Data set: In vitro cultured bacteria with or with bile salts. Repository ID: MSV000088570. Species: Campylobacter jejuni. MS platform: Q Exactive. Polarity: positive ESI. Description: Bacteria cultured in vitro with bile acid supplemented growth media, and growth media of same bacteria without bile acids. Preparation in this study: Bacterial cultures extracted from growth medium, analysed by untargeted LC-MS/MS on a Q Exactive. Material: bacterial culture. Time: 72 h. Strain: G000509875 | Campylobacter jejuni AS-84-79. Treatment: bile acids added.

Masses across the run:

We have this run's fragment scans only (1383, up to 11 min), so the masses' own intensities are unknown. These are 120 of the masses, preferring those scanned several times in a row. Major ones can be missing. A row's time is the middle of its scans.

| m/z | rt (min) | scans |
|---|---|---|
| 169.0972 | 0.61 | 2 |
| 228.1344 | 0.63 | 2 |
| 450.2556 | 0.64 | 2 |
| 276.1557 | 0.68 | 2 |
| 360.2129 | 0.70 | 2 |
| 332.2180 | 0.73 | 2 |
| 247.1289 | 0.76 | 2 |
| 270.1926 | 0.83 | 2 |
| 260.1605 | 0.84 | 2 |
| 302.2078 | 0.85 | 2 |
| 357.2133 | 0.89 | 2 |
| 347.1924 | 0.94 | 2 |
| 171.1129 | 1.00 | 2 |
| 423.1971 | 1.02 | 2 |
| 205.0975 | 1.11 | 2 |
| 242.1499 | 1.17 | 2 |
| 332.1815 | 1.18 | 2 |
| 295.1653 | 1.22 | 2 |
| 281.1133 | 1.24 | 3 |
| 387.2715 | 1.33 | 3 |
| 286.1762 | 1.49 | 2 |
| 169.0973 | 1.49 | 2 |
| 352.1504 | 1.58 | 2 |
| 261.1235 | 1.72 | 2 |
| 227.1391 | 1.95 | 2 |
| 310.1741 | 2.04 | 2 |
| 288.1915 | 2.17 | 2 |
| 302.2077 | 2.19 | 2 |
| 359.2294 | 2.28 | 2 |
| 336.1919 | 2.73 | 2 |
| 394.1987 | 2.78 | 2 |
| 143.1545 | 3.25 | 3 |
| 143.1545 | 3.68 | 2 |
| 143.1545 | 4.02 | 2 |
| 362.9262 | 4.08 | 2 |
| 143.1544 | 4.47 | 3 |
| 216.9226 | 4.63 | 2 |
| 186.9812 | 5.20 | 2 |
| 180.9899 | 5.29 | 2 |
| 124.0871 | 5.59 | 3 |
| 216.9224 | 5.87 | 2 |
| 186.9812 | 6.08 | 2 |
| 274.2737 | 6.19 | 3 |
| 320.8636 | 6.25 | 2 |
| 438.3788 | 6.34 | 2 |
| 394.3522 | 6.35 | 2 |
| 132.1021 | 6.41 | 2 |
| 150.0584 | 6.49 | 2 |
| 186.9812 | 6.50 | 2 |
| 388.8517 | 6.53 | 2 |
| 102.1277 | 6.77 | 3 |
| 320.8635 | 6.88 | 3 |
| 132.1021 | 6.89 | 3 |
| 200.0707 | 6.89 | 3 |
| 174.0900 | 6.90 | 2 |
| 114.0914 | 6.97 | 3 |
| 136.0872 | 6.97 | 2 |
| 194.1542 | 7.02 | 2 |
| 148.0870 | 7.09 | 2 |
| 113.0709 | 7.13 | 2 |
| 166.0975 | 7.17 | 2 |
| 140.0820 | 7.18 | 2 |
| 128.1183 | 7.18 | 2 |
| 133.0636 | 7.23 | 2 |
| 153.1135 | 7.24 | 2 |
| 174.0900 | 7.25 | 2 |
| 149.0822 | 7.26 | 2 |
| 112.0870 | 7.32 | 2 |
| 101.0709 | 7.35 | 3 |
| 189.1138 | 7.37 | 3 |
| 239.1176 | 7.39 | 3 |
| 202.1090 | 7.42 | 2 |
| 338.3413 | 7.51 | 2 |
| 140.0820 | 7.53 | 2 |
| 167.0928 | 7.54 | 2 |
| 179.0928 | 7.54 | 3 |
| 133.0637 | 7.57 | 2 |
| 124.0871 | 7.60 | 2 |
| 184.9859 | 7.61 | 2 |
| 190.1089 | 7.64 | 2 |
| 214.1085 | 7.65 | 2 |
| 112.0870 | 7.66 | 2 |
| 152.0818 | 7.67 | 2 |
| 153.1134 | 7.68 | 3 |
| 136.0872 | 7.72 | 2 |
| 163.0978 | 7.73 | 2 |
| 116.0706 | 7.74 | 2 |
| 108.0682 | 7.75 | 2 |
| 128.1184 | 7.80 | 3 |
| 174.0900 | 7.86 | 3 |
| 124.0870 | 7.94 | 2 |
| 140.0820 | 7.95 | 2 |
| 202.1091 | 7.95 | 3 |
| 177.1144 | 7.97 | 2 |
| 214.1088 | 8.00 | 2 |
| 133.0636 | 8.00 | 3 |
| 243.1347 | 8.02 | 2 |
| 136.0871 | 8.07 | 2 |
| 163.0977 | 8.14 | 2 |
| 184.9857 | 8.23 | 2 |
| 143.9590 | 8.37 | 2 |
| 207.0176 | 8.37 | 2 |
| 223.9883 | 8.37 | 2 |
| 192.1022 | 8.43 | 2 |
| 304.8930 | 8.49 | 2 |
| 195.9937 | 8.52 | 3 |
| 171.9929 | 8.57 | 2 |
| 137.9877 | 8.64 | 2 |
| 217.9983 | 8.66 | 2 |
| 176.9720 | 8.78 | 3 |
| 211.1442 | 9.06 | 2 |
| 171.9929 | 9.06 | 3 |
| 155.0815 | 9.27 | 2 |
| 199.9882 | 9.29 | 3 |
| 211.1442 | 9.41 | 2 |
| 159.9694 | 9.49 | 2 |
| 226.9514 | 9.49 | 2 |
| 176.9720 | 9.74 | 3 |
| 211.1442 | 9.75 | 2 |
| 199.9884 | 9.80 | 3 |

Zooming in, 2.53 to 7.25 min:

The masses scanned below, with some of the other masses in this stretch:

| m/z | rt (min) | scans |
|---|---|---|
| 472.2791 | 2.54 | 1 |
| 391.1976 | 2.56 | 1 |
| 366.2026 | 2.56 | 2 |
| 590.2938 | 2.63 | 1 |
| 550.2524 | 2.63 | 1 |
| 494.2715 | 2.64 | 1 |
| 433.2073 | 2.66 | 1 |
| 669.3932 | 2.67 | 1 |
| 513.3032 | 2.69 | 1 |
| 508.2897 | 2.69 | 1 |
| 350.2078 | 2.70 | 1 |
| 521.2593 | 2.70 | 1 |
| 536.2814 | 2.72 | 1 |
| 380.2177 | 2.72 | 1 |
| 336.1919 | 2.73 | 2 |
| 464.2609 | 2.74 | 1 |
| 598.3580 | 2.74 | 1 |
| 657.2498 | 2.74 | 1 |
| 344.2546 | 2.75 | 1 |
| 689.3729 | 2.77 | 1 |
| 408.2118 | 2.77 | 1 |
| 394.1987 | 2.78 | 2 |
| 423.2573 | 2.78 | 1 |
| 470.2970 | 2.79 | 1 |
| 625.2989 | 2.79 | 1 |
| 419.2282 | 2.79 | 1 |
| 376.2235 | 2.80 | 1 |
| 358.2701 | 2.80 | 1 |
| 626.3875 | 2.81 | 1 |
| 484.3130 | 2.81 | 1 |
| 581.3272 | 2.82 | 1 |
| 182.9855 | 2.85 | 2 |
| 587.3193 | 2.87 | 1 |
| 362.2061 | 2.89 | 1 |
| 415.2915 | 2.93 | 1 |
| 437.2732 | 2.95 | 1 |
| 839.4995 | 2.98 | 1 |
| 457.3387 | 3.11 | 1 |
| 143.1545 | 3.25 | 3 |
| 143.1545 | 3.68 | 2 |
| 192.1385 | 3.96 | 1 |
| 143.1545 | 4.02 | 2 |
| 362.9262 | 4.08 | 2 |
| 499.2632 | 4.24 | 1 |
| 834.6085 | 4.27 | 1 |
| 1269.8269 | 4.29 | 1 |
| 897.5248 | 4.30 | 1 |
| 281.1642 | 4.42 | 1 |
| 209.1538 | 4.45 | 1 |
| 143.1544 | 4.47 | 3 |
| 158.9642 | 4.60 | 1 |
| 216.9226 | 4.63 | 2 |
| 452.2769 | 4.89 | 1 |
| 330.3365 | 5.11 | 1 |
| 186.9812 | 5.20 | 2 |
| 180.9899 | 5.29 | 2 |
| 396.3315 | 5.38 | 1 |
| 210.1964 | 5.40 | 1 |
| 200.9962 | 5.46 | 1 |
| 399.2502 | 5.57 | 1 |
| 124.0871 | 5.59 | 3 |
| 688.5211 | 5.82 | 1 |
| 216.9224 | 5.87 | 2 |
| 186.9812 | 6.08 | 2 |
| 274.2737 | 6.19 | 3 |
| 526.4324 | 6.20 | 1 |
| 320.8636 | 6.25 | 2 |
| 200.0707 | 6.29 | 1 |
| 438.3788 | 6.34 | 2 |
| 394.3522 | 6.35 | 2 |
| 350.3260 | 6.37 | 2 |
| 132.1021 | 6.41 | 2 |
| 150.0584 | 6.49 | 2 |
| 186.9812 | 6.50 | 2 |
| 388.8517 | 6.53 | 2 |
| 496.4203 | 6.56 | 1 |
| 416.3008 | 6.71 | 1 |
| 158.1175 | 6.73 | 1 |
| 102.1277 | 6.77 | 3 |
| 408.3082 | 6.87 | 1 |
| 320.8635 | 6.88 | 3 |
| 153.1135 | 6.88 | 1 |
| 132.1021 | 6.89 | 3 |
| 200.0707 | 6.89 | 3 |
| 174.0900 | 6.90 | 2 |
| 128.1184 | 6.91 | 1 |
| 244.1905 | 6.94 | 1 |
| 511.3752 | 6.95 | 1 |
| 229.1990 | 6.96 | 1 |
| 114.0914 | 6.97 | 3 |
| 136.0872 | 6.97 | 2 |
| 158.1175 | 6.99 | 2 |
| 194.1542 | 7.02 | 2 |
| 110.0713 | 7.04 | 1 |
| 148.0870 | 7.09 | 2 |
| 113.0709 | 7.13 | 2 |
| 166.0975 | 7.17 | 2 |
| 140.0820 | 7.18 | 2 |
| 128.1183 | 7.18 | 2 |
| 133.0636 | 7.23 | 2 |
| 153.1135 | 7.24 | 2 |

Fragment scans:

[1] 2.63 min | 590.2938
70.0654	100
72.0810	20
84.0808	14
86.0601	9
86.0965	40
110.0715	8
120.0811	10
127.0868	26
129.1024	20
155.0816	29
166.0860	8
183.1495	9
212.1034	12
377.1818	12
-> Best ion formula, uncertain: C27H40N7O8+. Estimated probability 0.55.
Annotated peaks: 377.1818 C18H25N4O5+; 212.1034 C9H14N3O3+; 183.1495 C10H19N2O+; 166.0860 C9H12NO2+; 155.0816 C7H11N2O2+; 129.1024 C6H13N2O+; 127.0868 C6H11N2O+; 120.0811 C8H10N+; 110.0715 C5H8N3+; 86.0965 C5H12N+; 86.0601 C4H8NO+; 84.0808 C5H10N+; 72.0810 C4H10N+; 70.0654 C4H8N+

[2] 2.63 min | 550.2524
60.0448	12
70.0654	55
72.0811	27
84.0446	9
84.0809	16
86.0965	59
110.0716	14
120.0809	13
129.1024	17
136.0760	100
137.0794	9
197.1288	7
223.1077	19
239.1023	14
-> Likely formula C25H35N5O9 ([M+H]+, ion C25H36N5O9+). Estimated probability 0.87. Class: Polypeptides. This scan alone may not settle the call.
Chance of each structure for C25H35N5O9 [M+H]+: 0.10 CC(C)CC(NC(=O)C1CCC(=O)N1)C(=O)NC(CO)C(=O)NC(Cc1ccc(O)cc1)C(=O)NCC(=O)O (in silico); 0.03 CCC(C)C(NC(=O)C1CCC(=O)N1)C(=O)NC(CO)C(=O)NC(Cc1ccc(O)cc1)C(=O)NCC(=O)O (in silico); 0.87 not listed
Annotated peaks: 239.1023 C11H15N2O4+; 223.1077 C11H15N2O3+; 197.1288 C10H17N2O2+; 136.0760 C8H10NO+; 129.1024 C6H13N2O+; 120.0809 C8H10N+; 110.0716 C5H8N3+; 86.0965 C5H12N+; 84.0809 C5H10N+; 84.0446 C4H6NO+; 72.0811 C4H10N+; 70.0654 C4H8N+; 60.0448 C2H6NO+

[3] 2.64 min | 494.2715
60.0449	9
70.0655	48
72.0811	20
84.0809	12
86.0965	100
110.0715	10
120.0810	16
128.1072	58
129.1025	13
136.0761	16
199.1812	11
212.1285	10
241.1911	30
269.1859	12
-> Best ion formula, uncertain: C21H40N3O10+. Estimated probability 0.53.
Annotated peaks: 269.1859 C14H25N2O3+; 241.1911 C13H25N2O2+; 212.1285 C11H18NO3+; 199.1812 C11H23N2O+; 136.0761 C8H10NO+; 129.1025 C6H13N2O+; 128.1072 C7H14NO+; 120.0810 C8H10N+; 110.0715 C5H8N3+; 86.0965 C5H12N+; 84.0809 C5H10N+; 72.0811 C4H10N+; 70.0655 C4H8N+; 60.0449 C2H6NO+

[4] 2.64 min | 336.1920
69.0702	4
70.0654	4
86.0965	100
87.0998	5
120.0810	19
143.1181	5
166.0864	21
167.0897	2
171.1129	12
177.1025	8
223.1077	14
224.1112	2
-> Tentatively Ile-Gly-Phe, CCC(C)C(N)C(=O)NCC(=O)NC(Cc1ccccc1)C(=O)O or a related isomer (C17H25N3O4, [M+H]+). Estimated probability 0.61. Class: Polypeptides.
Annotated peaks: 223.1077 C11H15N2O3+; 177.1025 C10H13N2O+; 171.1129 C8H15N2O2+; 166.0864 C9H12NO2+; 143.1181 C7H15N2O+; 120.0810 C8H10N+; 86.0965 C5H12N+; 69.0702 C5H9+

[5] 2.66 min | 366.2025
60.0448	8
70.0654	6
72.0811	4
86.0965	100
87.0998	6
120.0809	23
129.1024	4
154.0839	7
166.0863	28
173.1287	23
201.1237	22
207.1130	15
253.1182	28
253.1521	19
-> Tentatively Ile-Ser-Phe, CCC(C)C(N)C(=O)NC(CO)C(=O)NC(Cc1ccccc1)C(=O)O or a related isomer (C18H27N3O5, [M+H]+). Estimated probability 0.51. Class: Polypeptides.
Annotated peaks: 253.1182 C12H17N2O4+; 207.1130 C11H15N2O2+; 201.1237 C9H17N2O3+; 173.1287 C8H17N2O2+; 166.0863 C9H12NO2+; 129.1024 C6H13N2O+; 120.0809 C8H10N+; 86.0965 C5H12N+; 72.0811 C4H10N+; 70.0654 C4H8N+; 60.0448 C2H6NO+

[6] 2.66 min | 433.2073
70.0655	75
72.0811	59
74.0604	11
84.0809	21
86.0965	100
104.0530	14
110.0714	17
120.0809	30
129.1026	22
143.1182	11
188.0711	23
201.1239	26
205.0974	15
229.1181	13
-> Tentatively CC(C)C(N)C(=O)NC(CCC(=O)O)C(=O)NC(Cc1c[nH]c2ccccc12)C(=O)O or a related isomer (C21H28N4O6, [M+H]+). Estimated probability 0.52. Class: Polypeptides.
Chance of each structure for C21H28N4O6 [M+H]+: 0.34 CC(C)C(N)C(=O)NC(CCC(=O)O)C(=O)NC(Cc1c[nH]c2ccccc12)C(=O)O; 0.07 CC(C)C(NC(=O)C(N)CCC(=O)O)C(=O)NC(Cc1c[nH]c2ccccc12)C(=O)O; 0.59 not listed
Annotated peaks: 229.1181 C10H17N2O4+; 205.0974 C11H13N2O2+; 201.1239 C9H17N2O3+; 188.0711 C11H10NO2+; 143.1182 C7H15N2O+; 129.1026 C6H13N2O+; 120.0809 C8H10N+; 110.0714 C5H8N3+; 86.0965 C5H12N+; 84.0809 C5H10N+; 74.0604 C3H8NO+; 72.0811 C4H10N+; 70.0655 C4H8N+

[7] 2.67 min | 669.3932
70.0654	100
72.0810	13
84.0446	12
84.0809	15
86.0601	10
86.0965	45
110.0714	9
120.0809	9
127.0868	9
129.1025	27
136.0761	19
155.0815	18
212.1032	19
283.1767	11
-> Small ions: 136.0761 C8H10NO+, 129.1025 C6H13N2O+, 127.0868 C6H11N2O+, 120.0809 C8H10N+, 110.0714 C5H8N3+, 86.0965 C5H12N+, 86.0601 C4H8NO+, 84.0809 C5H10N+, 84.0446 C4H6NO+, 72.0810 C4H10N+, 70.0654 C4H8N+. No confident formula. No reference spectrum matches.

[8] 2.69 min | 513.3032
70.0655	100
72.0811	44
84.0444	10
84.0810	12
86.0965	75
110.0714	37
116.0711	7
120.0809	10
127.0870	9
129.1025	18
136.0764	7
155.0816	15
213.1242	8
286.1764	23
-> Best ion formula, uncertain: C23H41N6O7+. Another ion of the same compound would help confirm this. Estimated probability 0.70.
Annotated peaks: 286.1764 C13H24N3O4+; 213.1242 C10H17N2O3+; 155.0816 C7H11N2O2+; 136.0764 C8H10NO+; 129.1025 C6H13N2O+; 127.0870 C6H11N2O+; 120.0809 C8H10N+; 116.0711 C5H10NO2+; 110.0714 C5H8N3+; 86.0965 C5H12N+; 84.0810 C5H10N+; 84.0444 C4H6NO+; 72.0811 C4H10N+; 70.0655 C4H8N+

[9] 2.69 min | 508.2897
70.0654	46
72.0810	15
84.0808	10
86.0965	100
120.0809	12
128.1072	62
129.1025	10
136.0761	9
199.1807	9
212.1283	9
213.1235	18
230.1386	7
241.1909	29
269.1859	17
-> Best ion formula, uncertain: C22H42N3O10+. Another ion of the same compound would help confirm this. Estimated probability 0.55.
Annotated peaks: 269.1859 C14H25N2O3+; 241.1909 C13H25N2O2+; 230.1386 C11H20NO4+; 213.1235 C10H17N2O3+; 212.1283 C11H18NO3+; 199.1807 C11H23N2O+; 136.0761 C8H10NO+; 129.1025 C6H13N2O+; 128.1072 C7H14NO+; 120.0809 C8H10N+; 86.0965 C5H12N+; 84.0808 C5H10N+; 72.0810 C4H10N+; 70.0654 C4H8N+

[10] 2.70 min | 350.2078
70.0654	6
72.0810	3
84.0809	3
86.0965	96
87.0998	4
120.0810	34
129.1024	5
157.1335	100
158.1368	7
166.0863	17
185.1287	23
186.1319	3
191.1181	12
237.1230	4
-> Likely formula C18H27N3O4 ([M+H]+, ion C18H28N3O4+). Estimated probability 0.99. Class: Polypeptides.
Chance of each structure for C18H27N3O4 [M+H]+: 0.08 Ala-Ile-Phe, CCC(C)C(NC(=O)C(C)N)C(=O)NC(Cc1ccccc1)C(=O)O; 0.05 Leu-Ala-Phe, CC(C)CC(N)C(=O)NC(C)C(=O)NC(Cc1ccccc1)C(=O)O; 0.87 not listed
Annotated peaks: 191.1181 C11H15N2O+; 185.1287 C9H17N2O2+; 166.0863 C9H12NO2+; 157.1335 C8H17N2O+; 129.1024 C6H13N2O+; 120.0810 C8H10N+; 86.0965 C5H12N+; 70.0654 C4H8N+

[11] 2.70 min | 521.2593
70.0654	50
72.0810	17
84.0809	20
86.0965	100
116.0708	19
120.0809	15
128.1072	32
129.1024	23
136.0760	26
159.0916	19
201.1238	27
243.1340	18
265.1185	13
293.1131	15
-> Likely formula C25H36N4O8 ([M+H]+, ion C25H37N4O8+). This scan alone may not settle the call. Estimated probability 0.80.
Chance of each structure for C25H36N4O8 [M+H]+: 0.06 CCC(C)C(NC(=O)C(CCC(=O)O)NC(=O)C(N)Cc1ccc(O)cc1)C(=O)N1CCCC1C(=O)O (in silico); 0.05 CC(C)CC(NC(=O)C(CCC(=O)O)NC(=O)C(N)Cc1ccc(O)cc1)C(=O)N1CCCC1C(=O)O (in silico); 0.89 not listed
Annotated peaks: 293.1131 C14H17N2O5+; 265.1185 C13H17N2O4+; 243.1340 C11H19N2O4+; 201.1238 C9H17N2O3+; 159.0916 C10H11N2+; 136.0760 C8H10NO+; 129.1024 C6H13N2O+; 128.1072 C7H14NO+; 120.0809 C8H10N+; 116.0708 C5H10NO2+; 86.0965 C5H12N+; 84.0809 C5H10N+; 72.0810 C4H10N+; 70.0654 C4H8N+

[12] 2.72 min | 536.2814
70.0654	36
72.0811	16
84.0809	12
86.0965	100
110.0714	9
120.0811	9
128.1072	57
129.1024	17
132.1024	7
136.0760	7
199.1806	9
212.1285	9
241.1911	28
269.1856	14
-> Small ions: 136.0760 C8H10NO+, 132.1024 C6H14NO2+, 129.1024 C6H13N2O+, 128.1072 C7H14NO+, 120.0811 C8H10N+, 110.0714 C5H8N3+, 86.0965 C5H12N+, 84.0809 C5H10N+, 72.0811 C4H10N+, 70.0654 C4H8N+. Ranked ion formulas (unconfirmed): C23H42N3O11+ 0.15. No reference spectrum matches.

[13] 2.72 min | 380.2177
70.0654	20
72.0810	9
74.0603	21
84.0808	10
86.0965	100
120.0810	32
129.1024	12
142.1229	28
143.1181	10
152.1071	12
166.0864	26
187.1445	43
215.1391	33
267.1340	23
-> Tentatively Ile-Thr-Phe, CCC(C)C(N)C(=O)NC(C(=O)NC(Cc1ccccc1)C(=O)O)C(C)O or a related isomer (C19H29N3O5, [M+H]+). Estimated probability 0.56. Class: Polypeptides.
Annotated peaks: 267.1340 C13H19N2O4+; 215.1391 C10H19N2O3+; 187.1445 C9H19N2O2+; 166.0864 C9H12NO2+; 152.1071 C9H14NO+; 143.1181 C7H15N2O+; 142.1229 C8H16NO+; 129.1024 C6H13N2O+; 120.0810 C8H10N+; 86.0965 C5H12N+; 84.0808 C5H10N+; 74.0603 C3H8NO+; 72.0810 C4H10N+; 70.0654 C4H8N+

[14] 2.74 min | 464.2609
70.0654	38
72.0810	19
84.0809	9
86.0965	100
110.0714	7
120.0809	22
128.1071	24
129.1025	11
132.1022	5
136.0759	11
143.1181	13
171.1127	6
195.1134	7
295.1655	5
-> Small ions: 143.1181 C7H15N2O+, 136.0759 C8H10NO+, 132.1022 C6H14NO2+, 129.1025 C6H13N2O+, 128.1071 C7H14NO+, 120.0809 C8H10N+, 110.0714 C5H8N3+, 86.0965 C5H12N+, 84.0809 C5H10N+, 72.0810 C4H10N+, 70.0654 C4H8N+. Ranked ion formulas (unconfirmed): C20H38N3O9+ 0.13. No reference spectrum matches.

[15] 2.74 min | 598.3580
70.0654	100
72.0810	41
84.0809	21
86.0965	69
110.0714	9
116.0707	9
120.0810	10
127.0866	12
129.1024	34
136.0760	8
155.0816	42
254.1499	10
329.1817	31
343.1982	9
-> Small ions: 136.0760 C8H10NO+, 129.1024 C6H13N2O+, 120.0810 C8H10N+, 116.0707 C5H10NO2+, 110.0714 C5H8N3+, 86.0965 C5H12N+, 84.0809 C5H10N+, 72.0810 C4H10N+, 70.0654 C4H8N+. No confident formula. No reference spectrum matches.

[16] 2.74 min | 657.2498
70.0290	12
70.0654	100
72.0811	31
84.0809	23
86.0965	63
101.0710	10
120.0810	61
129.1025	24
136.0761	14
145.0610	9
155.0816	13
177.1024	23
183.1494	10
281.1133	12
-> Small ions: 155.0816 C7H11N2O2+, 145.0610 C5H9N2O3+, 136.0761 C8H10NO+, 129.1025 C6H13N2O+, 120.0810 C8H10N+, 101.0710 C4H9N2O+, 86.0965 C5H12N+, 84.0809 C5H10N+, 72.0811 C4H10N+, 70.0654 C4H8N+, 70.0290 C3H4NO+. Ranked ion formulas (unconfirmed): C29H41N2O15+ 0.30. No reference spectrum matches.

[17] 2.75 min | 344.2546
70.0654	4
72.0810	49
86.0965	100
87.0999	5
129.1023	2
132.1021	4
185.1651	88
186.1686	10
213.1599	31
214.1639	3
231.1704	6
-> Likely formula C17H33N3O4 ([M+H]+, ion C17H34N3O4+). Estimated probability 0.99. Class: Polypeptides.
Chance of each structure for C17H33N3O4 [M+H]+: 0.06 Val-Ile-Ile, CCC(C)C(NC(=O)C(NC(=O)C(N)C(C)C)C(C)CC)C(=O)O; 0.04 Val-Ile-Leu, CCC(C)C(NC(=O)C(N)C(C)C)C(=O)NC(CC(C)C)C(=O)O; 0.03 Val-Leu-Ile, CCC(C)C(NC(=O)C(CC(C)C)NC(=O)C(N)C(C)C)C(=O)O; 0.87 not listed
Annotated peaks: 231.1704 C11H23N2O3+; 213.1599 C11H21N2O2+; 185.1651 C10H21N2O+; 86.0965 C5H12N+; 72.0810 C4H10N+

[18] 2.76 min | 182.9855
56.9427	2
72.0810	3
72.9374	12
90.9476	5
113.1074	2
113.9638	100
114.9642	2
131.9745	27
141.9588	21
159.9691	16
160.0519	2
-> Likely inorganic or metal-containing ion. Estimated probability 0.80.

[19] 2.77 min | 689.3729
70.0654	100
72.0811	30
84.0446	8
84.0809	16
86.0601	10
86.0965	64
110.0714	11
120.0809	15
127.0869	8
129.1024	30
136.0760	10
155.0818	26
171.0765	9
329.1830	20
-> Small ions: 171.0765 C7H11N2O3+, 155.0818 C7H11N2O2+, 136.0760 C8H10NO+, 129.1024 C6H13N2O+, 127.0869 C6H11N2O+, 120.0809 C8H10N+, 110.0714 C5H8N3+, 86.0965 C5H12N+, 86.0601 C4H8NO+, 84.0809 C5H10N+, 84.0446 C4H6NO+, 72.0811 C4H10N+, 70.0654 C4H8N+. No confident formula. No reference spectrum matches.

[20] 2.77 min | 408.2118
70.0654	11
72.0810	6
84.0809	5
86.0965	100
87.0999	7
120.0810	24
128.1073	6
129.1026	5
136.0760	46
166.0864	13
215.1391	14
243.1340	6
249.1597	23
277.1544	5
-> Likely formula C20H29N3O6 ([M+H]+, ion C20H30N3O6+). Estimated probability 0.96. Class: Polypeptides.
Chance of each structure for C20H29N3O6 [M+H]+: 0.10 Glu-Phe-Ile, CCC(C)C(NC(=O)C(Cc1ccccc1)NC(=O)C(N)CCC(=O)O)C(=O)O; 0.07 Glu-Ile-Phe, CCC(C)C(NC(=O)C(N)CCC(=O)O)C(=O)NC(Cc1ccccc1)C(=O)O; 0.83 not listed
Annotated peaks: 277.1544 C15H21N2O3+; 249.1597 C14H21N2O2+; 243.1340 C11H19N2O4+; 215.1391 C10H19N2O3+; 166.0864 C9H12NO2+; 136.0760 C8H10NO+; 129.1026 C6H13N2O+; 128.1073 C7H14NO+; 120.0810 C8H10N+; 86.0965 C5H12N+; 84.0809 C5H10N+; 72.0810 C4H10N+; 70.0654 C4H8N+

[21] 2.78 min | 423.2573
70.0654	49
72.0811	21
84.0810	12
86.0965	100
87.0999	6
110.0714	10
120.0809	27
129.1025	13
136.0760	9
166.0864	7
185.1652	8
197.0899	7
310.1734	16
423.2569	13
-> Best ion formula, uncertain: C19H36N4NaO5+. Estimated probability 0.56.
Annotated peaks: 423.2569 C19H36N4NaO5+ (precursor); 310.1734 C13H25N3NaO4+; 197.0899 C7H14N2NaO3+; 185.1652 C10H21N2O+; 166.0864 C9H12NO2+; 136.0760 C8H10NO+; 129.1025 C6H13N2O+; 120.0809 C8H10N+; 110.0714 C5H8N3+; 86.0965 C5H12N+; 84.0810 C5H10N+; 72.0811 C4H10N+; 70.0654 C4H8N+

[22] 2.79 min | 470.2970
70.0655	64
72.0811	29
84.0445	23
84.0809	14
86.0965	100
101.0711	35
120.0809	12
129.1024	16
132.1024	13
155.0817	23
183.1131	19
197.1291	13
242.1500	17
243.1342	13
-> Likely formula C22H39N5O6 ([M+H]+, ion C22H40N5O6+). Estimated probability 0.85.
Annotated peaks: 243.1342 C11H19N2O4+; 242.1500 C11H20N3O3+; 197.1291 C10H17N2O2+; 183.1131 C9H15N2O2+; 155.0817 C7H11N2O2+; 132.1024 C6H14NO2+; 129.1024 C6H13N2O+; 120.0809 C8H10N+; 101.0711 C4H9N2O+; 86.0965 C5H12N+; 84.0809 C5H10N+; 84.0445 C4H6NO+; 72.0811 C4H10N+; 70.0655 C4H8N+

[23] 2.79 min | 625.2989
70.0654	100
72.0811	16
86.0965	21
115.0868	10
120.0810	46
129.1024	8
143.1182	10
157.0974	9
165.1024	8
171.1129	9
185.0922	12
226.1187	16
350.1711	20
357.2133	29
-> Tentatively NC(=O)CCC(NC(=O)C(N)Cc1ccccc1)C(=O)N1CCCC1C(=O)NC(CO)C(=O)NC(Cc1ccccc1)C(=O)O or a related isomer (C31H40N6O8, [M+H]+). Estimated probability 0.54. Class: Carboxylic acids and derivatives.
Annotated peaks: 357.2133 C16H29N4O5+; 350.1711 C17H24N3O5+; 226.1187 C10H16N3O3+; 185.0922 C8H13N2O3+; 171.1129 C8H15N2O2+; 165.1024 C9H13N2O+; 157.0974 C7H13N2O2+; 143.1182 C7H15N2O+; 129.1024 C6H13N2O+; 120.0810 C8H10N+; 115.0868 C5H11N2O+; 86.0965 C5H12N+; 72.0811 C4H10N+; 70.0654 C4H8N+

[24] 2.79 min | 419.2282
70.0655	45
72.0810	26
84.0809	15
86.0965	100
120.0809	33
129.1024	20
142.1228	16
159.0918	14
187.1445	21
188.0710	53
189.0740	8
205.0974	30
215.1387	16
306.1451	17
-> Tentatively CCC(C)C(N)C(=O)NC(C(=O)NC(Cc1c[nH]c2ccccc12)C(=O)O)C(C)O or a related isomer (C21H30N4O5, [M+H]+). Estimated probability 0.52. Class: Polypeptides.
Chance of each structure for C21H30N4O5 [M+H]+: 0.34 CCC(C)C(N)C(=O)NC(C(=O)NC(Cc1c[nH]c2ccccc12)C(=O)O)C(C)O; 0.03 CCC(C)C(NC(=O)C(N)C(C)O)C(=O)NC(Cc1c[nH]c2ccccc12)C(=O)O; 0.63 not listed
Annotated peaks: 306.1451 C15H20N3O4+; 215.1387 C10H19N2O3+; 205.0974 C11H13N2O2+; 188.0710 C11H10NO2+; 187.1445 C9H19N2O2+; 159.0918 C10H11N2+; 142.1228 C8H16NO+; 129.1024 C6H13N2O+; 120.0809 C8H10N+; 86.0965 C5H12N+; 84.0809 C5H10N+; 72.0810 C4H10N+; 70.0655 C4H8N+

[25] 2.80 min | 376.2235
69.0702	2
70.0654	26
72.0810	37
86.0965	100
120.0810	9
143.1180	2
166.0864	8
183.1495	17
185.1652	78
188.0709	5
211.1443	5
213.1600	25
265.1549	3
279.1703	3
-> Likely formula C20H29N3O4 ([M+H]+, ion C20H30N3O4+). Estimated probability 0.70.
Annotated peaks: 213.1600 C11H21N2O2+; 211.1443 C11H19N2O2+; 188.0709 C11H10NO2+; 185.1652 C10H21N2O+; 183.1495 C10H19N2O+; 166.0864 C9H12NO2+; 120.0810 C8H10N+; 86.0965 C5H12N+; 72.0810 C4H10N+; 70.0654 C4H8N+

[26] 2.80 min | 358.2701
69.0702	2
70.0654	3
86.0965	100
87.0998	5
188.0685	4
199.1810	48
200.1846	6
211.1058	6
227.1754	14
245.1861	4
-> Likely formula C18H35N3O4 ([M+H]+, ion C18H36N3O4+). Estimated probability 0.98.
Chance of each structure for C18H35N3O4 [M+H]+: 0.15 Leu-leu-leu, CC(C)CC(N)C(=O)NC(CC(C)C)C(=O)NC(CC(C)C)C(=O)O; 0.04 Ile-Ile-Ile, CCC(C)C(N)C(=O)NC(C(=O)NC(C(=O)O)C(C)CC)C(C)CC; 0.81 not listed
Annotated peaks: 227.1754 C12H23N2O2+; 199.1810 C11H23N2O+; 86.0965 C5H12N+

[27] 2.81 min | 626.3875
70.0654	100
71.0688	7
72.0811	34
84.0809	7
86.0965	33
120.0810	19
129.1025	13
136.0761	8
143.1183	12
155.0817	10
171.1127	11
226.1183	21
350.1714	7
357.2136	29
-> Best ion formula, uncertain: C29H52N7O8+. Estimated probability 0.53.
Annotated peaks: 357.2136 C16H29N4O5+; 350.1714 C17H24N3O5+; 226.1183 C10H16N3O3+; 171.1127 C8H15N2O2+; 155.0817 C7H11N2O2+; 143.1183 C7H15N2O+; 136.0761 C8H10NO+; 129.1025 C6H13N2O+; 120.0810 C8H10N+; 86.0965 C5H12N+; 84.0809 C5H10N+; 72.0811 C4H10N+; 70.0654 C4H8N+

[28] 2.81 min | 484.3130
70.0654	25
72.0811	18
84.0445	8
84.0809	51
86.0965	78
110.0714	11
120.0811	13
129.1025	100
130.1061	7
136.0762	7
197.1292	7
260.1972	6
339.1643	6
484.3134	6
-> Likely formula C23H41N5O6 ([M+H]+, ion C23H42N5O6+). Estimated probability 0.86.
Annotated peaks: 484.3134 C23H42N5O6+ (precursor); 260.1972 C12H26N3O3+; 197.1292 C10H17N2O2+; 136.0762 C8H10NO+; 129.1025 C6H13N2O+; 120.0811 C8H10N+; 110.0714 C5H8N3+; 86.0965 C5H12N+; 84.0809 C5H10N+; 84.0445 C4H6NO+; 72.0811 C4H10N+; 70.0654 C4H8N+

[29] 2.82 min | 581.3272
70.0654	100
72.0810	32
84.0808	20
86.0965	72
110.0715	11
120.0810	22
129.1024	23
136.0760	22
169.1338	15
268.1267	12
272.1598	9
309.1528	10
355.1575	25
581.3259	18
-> Likely formula C25H46N6O8 ([M+Na]+, ion C25H46N6NaO8+). Another ion of the same compound would help confirm this. Estimated probability 0.84.
Annotated peaks: 581.3259 C25H46N6NaO8+ (precursor); 169.1338 C9H17N2O+; 136.0760 C8H10NO+; 129.1024 C6H13N2O+; 120.0810 C8H10N+; 110.0715 C5H8N3+; 86.0965 C5H12N+; 84.0808 C5H10N+; 72.0810 C4H10N+; 70.0654 C4H8N+

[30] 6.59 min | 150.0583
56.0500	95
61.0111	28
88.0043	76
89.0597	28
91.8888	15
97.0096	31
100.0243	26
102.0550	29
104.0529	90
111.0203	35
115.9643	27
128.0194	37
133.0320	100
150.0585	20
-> Likely formula C5H11NO2S ([M+H]+, ion C5H12NO2S+). Estimated probability 0.97.
Chance of each structure for C5H11NO2S [M+H]+: 0.48 Methionine, CSCCC(N)C(=O)O; 0.52 not listed
Annotated peaks: 150.0585 C5H12NO2S+ (precursor); 133.0320 C5H9O2S+ (loss of NH3); 104.0529 C4H10NS+ (loss of CH2O2); 102.0550 C4H8NO2+ (loss of CH4S); 89.0597 C4H9O2+ (loss of CH3NS); 61.0111 C2H5S+ (loss of C3H7NO2); 56.0500 C3H6N+ (loss of C2H6O2S)

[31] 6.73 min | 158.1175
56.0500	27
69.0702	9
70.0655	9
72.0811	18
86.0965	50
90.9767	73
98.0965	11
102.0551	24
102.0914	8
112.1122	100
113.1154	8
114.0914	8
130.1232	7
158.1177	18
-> Likely formula C8H15NO2 ([M+H]+, ion C8H16NO2+). Estimated probability 0.90. Class: Carboxylic acids and derivatives.
Chance of each structure for C8H15NO2 [M+H]+: 0.11 2-(ethenylamino)-4-methylpentanoic acid, C=CNC(CC(C)C)C(=O)O; 0.11 2-methyl-4-(2-methylpropyl)-1,3-oxazolidin-5-one, CC(C)CC1NC(C)OC1=O; 0.78 not listed
Annotated peaks: 158.1177 C8H16NO2+ (precursor); 130.1232 C7H16NO+ (loss of CO); 114.0914 C6H12NO+ (loss of C2H4O); 112.1122 C7H14N+ (loss of CH2O2); 102.0914 C5H12NO+ (loss of C3H4O); 102.0551 C4H8NO2+ (loss of C4H8); 98.0965 C6H12N+ (loss of C2H4O2); 86.0965 C5H12N+ (loss of C3H4O2); 72.0811 C4H10N+ (loss of C4H6O2); 70.0655 C4H8N+ (loss of C4H8O2); 69.0702 C5H9+ (loss of C3H7NO2); 56.0500 C3H6N+

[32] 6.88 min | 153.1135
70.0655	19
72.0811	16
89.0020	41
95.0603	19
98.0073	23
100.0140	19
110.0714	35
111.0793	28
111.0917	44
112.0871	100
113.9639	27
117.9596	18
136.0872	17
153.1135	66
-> The ion is C7H13N4+. Estimated probability 1.00.
Annotated peaks: 153.1135 C7H13N4+ (precursor); 136.0872 C7H10N3+ (loss of NH3); 112.0871 C5H10N3+ (loss of C2H3N); 111.0917 C6H11N2+ (loss of CH2N2); 110.0714 C5H8N3+ (loss of C2H5N); 95.0603 C5H7N2+ (loss of C2H6N2); 72.0811 C4H10N+ (loss of C3H3N3); 70.0655 C4H8N+ (loss of C3H5N3)

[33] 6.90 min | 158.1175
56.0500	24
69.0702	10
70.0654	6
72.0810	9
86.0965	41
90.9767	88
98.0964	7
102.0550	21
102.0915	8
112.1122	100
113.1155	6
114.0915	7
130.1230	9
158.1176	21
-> Likely formula C8H15NO2 ([M+H]+, ion C8H16NO2+). Estimated probability 0.90. Class: Carboxylic acids and derivatives.
Chance of each structure for C8H15NO2 [M+H]+: 0.11 2-(ethenylamino)-4-methylpentanoic acid, C=CNC(CC(C)C)C(=O)O; 0.11 2-methyl-4-(2-methylpropyl)-1,3-oxazolidin-5-one, CC(C)CC1NC(C)OC1=O; 0.78 not listed
Annotated peaks: 158.1176 C8H16NO2+ (precursor); 130.1230 C7H16NO+ (loss of CO); 114.0915 C6H12NO+ (loss of C2H4O); 112.1122 C7H14N+ (loss of CH2O2); 102.0915 C5H12NO+ (loss of C3H4O); 102.0550 C4H8NO2+ (loss of C4H8); 98.0964 C6H12N+ (loss of C2H4O2); 86.0965 C5H12N+ (loss of C3H4O2); 72.0810 C4H10N+ (loss of C4H6O2); 70.0654 C4H8N+ (loss of C4H8O2); 69.0702 C5H9+ (loss of C3H7NO2); 56.0500 C3H6N+

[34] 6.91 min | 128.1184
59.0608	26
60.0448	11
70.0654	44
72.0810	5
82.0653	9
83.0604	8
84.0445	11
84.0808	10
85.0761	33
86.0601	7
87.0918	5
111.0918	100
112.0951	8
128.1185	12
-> The ion is C6H14N3+. Estimated probability 1.00.
Chance of each structure for C6H13N3 [M+H]+: 0.10 2-(2-methyl-4,5-dihydroimidazol-1-yl)ethanamine, CC1=NCCN1CCN; 0.90 not listed
Annotated peaks: 128.1185 C6H14N3+ (precursor); 111.0918 C6H11N2+ (loss of NH3); 87.0918 C4H11N2+ (loss of C2H3N); 85.0761 C4H9N2+ (loss of C2H5N); 84.0808 C5H10N+ (loss of CH4N2); 83.0604 C4H7N2+ (loss of C2H7N); 82.0653 C5H8N+ (loss of CH6N2); 72.0810 C4H10N+ (loss of C2H4N2); 70.0654 C4H8N+ (loss of C2H6N2); 59.0608 C2H7N2+ (loss of C4H7N)

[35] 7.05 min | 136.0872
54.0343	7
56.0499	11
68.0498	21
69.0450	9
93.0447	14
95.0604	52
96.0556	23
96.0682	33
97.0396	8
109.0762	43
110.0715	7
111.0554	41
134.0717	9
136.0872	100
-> The ion is C7H10N3+. Estimated probability 0.94.
Annotated peaks: 136.0872 C7H10N3+ (precursor); 110.0715 C5H8N3+ (loss of C2H2); 109.0762 C6H9N2+ (loss of HCN); 96.0556 C4H6N3+ (loss of C3H4); 95.0604 C5H7N2+ (loss of C2H3N); 93.0447 C5H5N2+ (loss of C2H5N); 69.0450 C3H5N2+ (loss of C4H5N); 68.0498 C4H6N+ (loss of C3H4N2); 56.0499 C3H6N+ (loss of C4H4N2); 54.0343 C3H4N+ (loss of C4H6N2)

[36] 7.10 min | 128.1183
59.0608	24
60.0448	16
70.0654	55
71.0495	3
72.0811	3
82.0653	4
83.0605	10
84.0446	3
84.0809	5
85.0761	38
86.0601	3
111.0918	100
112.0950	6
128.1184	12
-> The ion is C6H14N3+. Estimated probability 1.00.
Chance of each structure for C6H13N3 [M+H]+: 0.10 2-(2-methyl-4,5-dihydroimidazol-1-yl)ethanamine, CC1=NCCN1CCN; 0.90 not listed
Annotated peaks: 128.1184 C6H14N3+ (precursor); 111.0918 C6H11N2+ (loss of NH3); 85.0761 C4H9N2+ (loss of C2H5N); 84.0809 C5H10N+ (loss of CH4N2); 83.0605 C4H7N2+ (loss of C2H7N); 82.0653 C5H8N+ (loss of CH6N2); 70.0654 C4H8N+ (loss of C2H6N2); 59.0608 C2H7N2+ (loss of C4H7N)

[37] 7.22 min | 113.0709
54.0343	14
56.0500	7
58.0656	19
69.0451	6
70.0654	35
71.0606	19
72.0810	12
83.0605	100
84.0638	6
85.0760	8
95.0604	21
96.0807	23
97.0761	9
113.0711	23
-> Likely formula C5H8N2O ([M+H]+, ion C5H9N2O+). Estimated probability 0.77.
Annotated peaks: 113.0711 C5H9N2O+ (precursor); 95.0604 C5H7N2+ (loss of H2O); 85.0760 C4H9N2+ (loss of CO); 83.0605 C4H7N2+ (loss of CH2O); 71.0606 C3H7N2+ (loss of C2H2O); 70.0654 C4H8N+ (loss of HNCO); 69.0451 C3H5N2+ (loss of C2H4O); 58.0656 C3H8N+ (loss of C2HNO); 56.0500 C3H6N+ (loss of C2H3NO); 54.0343 C3H4N+ (loss of C2H5NO)

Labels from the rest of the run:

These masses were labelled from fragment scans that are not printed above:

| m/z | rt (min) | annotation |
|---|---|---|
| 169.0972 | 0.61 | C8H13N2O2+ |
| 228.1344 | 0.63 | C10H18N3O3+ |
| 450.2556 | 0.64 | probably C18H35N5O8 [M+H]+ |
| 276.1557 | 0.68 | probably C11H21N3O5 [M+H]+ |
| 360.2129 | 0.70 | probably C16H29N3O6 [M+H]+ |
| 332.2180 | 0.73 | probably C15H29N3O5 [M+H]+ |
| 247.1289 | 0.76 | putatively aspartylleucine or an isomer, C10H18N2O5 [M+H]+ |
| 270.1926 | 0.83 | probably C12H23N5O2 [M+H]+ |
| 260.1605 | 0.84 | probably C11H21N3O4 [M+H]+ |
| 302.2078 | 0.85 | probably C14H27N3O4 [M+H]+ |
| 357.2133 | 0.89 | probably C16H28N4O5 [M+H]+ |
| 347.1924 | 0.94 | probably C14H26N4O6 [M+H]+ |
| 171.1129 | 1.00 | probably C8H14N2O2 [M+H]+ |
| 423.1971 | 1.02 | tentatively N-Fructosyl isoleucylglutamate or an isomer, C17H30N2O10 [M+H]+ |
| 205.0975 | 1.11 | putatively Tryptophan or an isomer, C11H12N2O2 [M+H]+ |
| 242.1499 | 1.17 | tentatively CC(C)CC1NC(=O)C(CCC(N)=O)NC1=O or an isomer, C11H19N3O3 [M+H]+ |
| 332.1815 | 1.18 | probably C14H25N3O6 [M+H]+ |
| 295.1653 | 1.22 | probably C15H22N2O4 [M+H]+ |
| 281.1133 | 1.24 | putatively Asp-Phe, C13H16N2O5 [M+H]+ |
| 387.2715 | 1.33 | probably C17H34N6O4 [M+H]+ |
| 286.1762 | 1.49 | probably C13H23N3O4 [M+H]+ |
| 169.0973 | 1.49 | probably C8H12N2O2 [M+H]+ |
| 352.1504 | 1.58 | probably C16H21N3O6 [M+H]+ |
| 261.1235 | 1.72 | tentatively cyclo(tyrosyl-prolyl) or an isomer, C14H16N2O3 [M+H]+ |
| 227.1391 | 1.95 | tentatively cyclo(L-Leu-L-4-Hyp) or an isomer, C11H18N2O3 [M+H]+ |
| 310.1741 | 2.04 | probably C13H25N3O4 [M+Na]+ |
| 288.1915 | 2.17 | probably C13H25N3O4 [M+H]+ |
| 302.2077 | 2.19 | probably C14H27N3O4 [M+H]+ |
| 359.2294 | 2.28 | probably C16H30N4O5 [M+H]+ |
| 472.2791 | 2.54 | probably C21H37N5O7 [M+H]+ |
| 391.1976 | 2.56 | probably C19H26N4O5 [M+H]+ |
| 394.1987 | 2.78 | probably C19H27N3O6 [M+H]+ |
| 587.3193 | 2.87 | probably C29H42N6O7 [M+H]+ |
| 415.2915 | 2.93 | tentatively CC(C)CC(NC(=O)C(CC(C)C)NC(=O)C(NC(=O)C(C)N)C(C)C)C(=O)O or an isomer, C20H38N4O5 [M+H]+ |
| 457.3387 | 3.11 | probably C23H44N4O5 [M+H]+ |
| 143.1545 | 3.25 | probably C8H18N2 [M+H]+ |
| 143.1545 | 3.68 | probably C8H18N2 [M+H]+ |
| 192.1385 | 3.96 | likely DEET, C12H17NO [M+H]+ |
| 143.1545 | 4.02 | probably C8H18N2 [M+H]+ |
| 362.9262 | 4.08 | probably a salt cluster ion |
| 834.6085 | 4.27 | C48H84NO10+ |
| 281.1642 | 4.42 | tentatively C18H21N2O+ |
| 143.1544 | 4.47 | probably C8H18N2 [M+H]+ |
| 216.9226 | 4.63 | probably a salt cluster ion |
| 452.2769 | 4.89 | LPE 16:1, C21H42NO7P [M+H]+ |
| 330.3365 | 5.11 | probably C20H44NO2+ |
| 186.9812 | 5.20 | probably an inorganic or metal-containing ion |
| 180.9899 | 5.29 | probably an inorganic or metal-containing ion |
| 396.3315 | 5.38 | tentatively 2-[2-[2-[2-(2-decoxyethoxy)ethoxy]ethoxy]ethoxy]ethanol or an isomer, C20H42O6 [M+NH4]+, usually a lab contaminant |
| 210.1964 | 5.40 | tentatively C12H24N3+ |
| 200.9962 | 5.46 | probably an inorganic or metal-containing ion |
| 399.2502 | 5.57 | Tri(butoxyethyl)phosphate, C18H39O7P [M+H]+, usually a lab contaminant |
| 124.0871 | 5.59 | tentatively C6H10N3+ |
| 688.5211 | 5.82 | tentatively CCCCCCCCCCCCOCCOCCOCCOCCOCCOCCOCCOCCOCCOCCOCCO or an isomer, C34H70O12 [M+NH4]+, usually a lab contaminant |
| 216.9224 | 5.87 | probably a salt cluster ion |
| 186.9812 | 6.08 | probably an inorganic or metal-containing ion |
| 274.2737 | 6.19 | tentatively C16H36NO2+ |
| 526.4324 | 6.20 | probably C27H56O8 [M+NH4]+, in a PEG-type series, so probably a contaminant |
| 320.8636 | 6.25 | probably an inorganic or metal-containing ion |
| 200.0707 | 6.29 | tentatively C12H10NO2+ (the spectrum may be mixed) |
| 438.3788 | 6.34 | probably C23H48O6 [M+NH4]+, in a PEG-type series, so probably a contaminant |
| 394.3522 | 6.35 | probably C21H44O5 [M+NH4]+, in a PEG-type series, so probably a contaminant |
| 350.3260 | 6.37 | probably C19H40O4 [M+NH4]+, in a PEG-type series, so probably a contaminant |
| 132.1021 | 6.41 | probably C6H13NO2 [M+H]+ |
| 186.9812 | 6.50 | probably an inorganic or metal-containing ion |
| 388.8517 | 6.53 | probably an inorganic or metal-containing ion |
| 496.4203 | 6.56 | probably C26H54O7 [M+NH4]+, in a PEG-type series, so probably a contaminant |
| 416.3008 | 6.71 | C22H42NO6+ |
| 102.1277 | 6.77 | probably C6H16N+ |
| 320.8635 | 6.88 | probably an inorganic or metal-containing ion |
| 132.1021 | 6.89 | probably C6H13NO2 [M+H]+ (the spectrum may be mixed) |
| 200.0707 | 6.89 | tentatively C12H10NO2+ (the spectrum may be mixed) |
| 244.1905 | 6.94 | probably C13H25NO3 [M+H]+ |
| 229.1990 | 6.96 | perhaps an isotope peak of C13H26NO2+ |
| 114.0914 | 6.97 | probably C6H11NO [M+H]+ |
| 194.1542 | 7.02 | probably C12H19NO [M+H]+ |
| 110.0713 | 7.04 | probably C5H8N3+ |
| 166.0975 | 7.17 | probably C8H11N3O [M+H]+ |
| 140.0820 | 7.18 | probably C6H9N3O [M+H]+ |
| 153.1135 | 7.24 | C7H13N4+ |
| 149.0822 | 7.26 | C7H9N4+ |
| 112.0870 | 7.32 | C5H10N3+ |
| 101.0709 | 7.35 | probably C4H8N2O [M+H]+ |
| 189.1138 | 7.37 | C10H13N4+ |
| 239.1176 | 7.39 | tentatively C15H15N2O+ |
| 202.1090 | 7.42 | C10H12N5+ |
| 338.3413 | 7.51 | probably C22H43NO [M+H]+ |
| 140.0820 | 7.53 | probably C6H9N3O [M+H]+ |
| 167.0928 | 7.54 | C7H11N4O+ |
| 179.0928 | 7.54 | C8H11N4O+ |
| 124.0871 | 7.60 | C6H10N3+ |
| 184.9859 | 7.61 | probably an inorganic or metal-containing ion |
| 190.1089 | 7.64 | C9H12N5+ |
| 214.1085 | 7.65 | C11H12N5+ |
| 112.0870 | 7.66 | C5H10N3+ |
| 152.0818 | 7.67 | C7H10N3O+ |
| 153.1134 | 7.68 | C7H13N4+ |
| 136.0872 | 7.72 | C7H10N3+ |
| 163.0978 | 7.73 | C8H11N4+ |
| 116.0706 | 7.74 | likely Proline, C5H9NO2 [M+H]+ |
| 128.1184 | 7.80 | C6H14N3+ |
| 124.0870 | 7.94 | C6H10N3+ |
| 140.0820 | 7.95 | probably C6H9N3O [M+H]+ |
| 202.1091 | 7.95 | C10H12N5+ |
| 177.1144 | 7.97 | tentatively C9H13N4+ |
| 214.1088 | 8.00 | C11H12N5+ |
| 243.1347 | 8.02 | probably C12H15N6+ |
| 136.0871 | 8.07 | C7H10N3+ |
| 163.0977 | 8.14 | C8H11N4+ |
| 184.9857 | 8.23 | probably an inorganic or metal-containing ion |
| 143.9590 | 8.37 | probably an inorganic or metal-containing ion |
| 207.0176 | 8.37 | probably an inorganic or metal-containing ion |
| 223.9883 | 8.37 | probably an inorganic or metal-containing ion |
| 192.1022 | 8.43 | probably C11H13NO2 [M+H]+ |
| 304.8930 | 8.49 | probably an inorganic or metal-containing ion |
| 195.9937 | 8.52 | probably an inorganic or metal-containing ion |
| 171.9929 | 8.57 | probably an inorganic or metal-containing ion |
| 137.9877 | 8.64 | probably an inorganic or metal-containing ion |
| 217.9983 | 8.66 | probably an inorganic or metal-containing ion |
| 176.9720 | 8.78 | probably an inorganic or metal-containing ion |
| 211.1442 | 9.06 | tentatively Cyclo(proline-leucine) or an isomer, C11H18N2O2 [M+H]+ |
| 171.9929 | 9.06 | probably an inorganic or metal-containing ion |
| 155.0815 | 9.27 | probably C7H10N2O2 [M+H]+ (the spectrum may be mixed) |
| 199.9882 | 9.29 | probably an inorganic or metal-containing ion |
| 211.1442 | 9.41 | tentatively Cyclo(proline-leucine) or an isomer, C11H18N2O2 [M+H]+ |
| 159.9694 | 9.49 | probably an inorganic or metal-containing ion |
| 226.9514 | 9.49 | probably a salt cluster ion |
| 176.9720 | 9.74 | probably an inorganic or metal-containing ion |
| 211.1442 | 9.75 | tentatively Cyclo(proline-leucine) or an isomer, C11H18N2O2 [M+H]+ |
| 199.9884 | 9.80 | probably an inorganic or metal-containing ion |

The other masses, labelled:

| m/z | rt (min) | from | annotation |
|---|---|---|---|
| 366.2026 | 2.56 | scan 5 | tentatively Ile-Ser-Phe or an isomer, C18H27N3O5 [M+H]+ |
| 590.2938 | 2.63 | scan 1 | tentatively C27H40N7O8+ |
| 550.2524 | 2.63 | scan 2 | probably C25H35N5O9 [M+H]+ |
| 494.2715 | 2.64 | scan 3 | tentatively C21H40N3O10+ |
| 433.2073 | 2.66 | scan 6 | tentatively CC(C)C(N)C(=O)NC(CCC(=O)O)C(=O)NC(Cc1c[nH]c2ccccc12)C(=O)O or an isomer, C21H28N4O6 [M+H]+ |
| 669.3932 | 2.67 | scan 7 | no label |
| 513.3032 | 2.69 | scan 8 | tentatively C23H41N6O7+ |
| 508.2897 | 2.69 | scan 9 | tentatively C22H42N3O10+ |
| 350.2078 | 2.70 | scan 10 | probably C18H27N3O4 [M+H]+ |
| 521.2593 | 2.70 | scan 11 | probably C25H36N4O8 [M+H]+ |
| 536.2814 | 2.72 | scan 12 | no label |
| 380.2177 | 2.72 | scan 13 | tentatively Ile-Thr-Phe or an isomer, C19H29N3O5 [M+H]+ |
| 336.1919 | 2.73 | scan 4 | tentatively Ile-Gly-Phe or an isomer, C17H25N3O4 [M+H]+ |
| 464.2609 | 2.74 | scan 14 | no label |
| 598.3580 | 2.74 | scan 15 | no label |
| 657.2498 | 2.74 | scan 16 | no label |
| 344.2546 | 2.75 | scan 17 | probably C17H33N3O4 [M+H]+ |
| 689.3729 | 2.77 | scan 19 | no label |
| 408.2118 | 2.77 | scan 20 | probably C20H29N3O6 [M+H]+ |
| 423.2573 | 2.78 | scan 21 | tentatively C19H36N4NaO5+ |
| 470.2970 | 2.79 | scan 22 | probably C22H39N5O6 [M+H]+ |
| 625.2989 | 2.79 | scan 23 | tentatively NC(=O)CCC(NC(=O)C(N)Cc1ccccc1)C(=O)N1CCCC1C(=O)NC(CO)C(=O)NC(Cc1ccccc1)C(=O)O or an isomer, C31H40N6O8 [M+H]+ |
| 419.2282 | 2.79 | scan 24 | tentatively CCC(C)C(N)C(=O)NC(C(=O)NC(Cc1c[nH]c2ccccc12)C(=O)O)C(C)O or an isomer, C21H30N4O5 [M+H]+ |
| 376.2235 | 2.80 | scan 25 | probably C20H29N3O4 [M+H]+ |
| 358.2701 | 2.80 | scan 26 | probably C18H35N3O4 [M+H]+ |
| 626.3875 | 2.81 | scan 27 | tentatively C29H52N7O8+ |
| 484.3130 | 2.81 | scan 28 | probably C23H41N5O6 [M+H]+ |
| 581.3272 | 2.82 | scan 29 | probably C25H46N6O8 [M+Na]+ |
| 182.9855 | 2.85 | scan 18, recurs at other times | probably an inorganic or metal-containing ion (perhaps background, or a peak's tail) |
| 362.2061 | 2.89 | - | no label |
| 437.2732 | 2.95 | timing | probably [M+Na]+ of the molecule that gives 415.2915 (C20H38N4O5) |
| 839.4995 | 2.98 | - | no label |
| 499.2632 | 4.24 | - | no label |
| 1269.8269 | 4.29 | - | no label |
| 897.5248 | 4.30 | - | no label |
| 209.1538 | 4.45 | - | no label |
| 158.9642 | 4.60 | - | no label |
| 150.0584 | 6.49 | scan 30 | probably C5H11NO2S [M+H]+ |
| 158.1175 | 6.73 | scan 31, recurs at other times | probably C8H15NO2 [M+H]+ (perhaps background, or a peak's tail) |
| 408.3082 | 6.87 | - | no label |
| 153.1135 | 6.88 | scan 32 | C7H13N4+ |
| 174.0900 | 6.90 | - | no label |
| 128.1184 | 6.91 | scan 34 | C6H14N3+ |
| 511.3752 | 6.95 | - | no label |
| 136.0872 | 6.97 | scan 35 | C7H10N3+ |
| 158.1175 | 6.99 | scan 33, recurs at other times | probably C8H15NO2 [M+H]+ (perhaps background, or a peak's tail) |
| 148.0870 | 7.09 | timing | probably [M+H-H2O]+ of the molecule that gives 166.0975 (C8H11N3O) |
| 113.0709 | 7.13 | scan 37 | probably C5H8N2O [M+H]+ |
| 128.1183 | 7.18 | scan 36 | C6H14N3+ |
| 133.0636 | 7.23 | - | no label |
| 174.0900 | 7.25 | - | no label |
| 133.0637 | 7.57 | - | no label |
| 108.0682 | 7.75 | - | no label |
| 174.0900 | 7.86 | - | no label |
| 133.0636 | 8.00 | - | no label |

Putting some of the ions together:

- At 2.93 min, 2 masses probably come from one molecule, tentatively CC(C)CC(NC(=O)C(CC(C)C)NC(=O)C(NC(=O)C(C)N)C(C)C)C(=O)O or an isomer (C20H38N4O5): 415.2915 [M+H]+ and 437.2732 [M+Na]+.
- At 7.17 min, 2 masses probably come from one molecule, C8H11N3O: 166.0975 [M+H]+ and 148.0870 [M+H-H2O]+.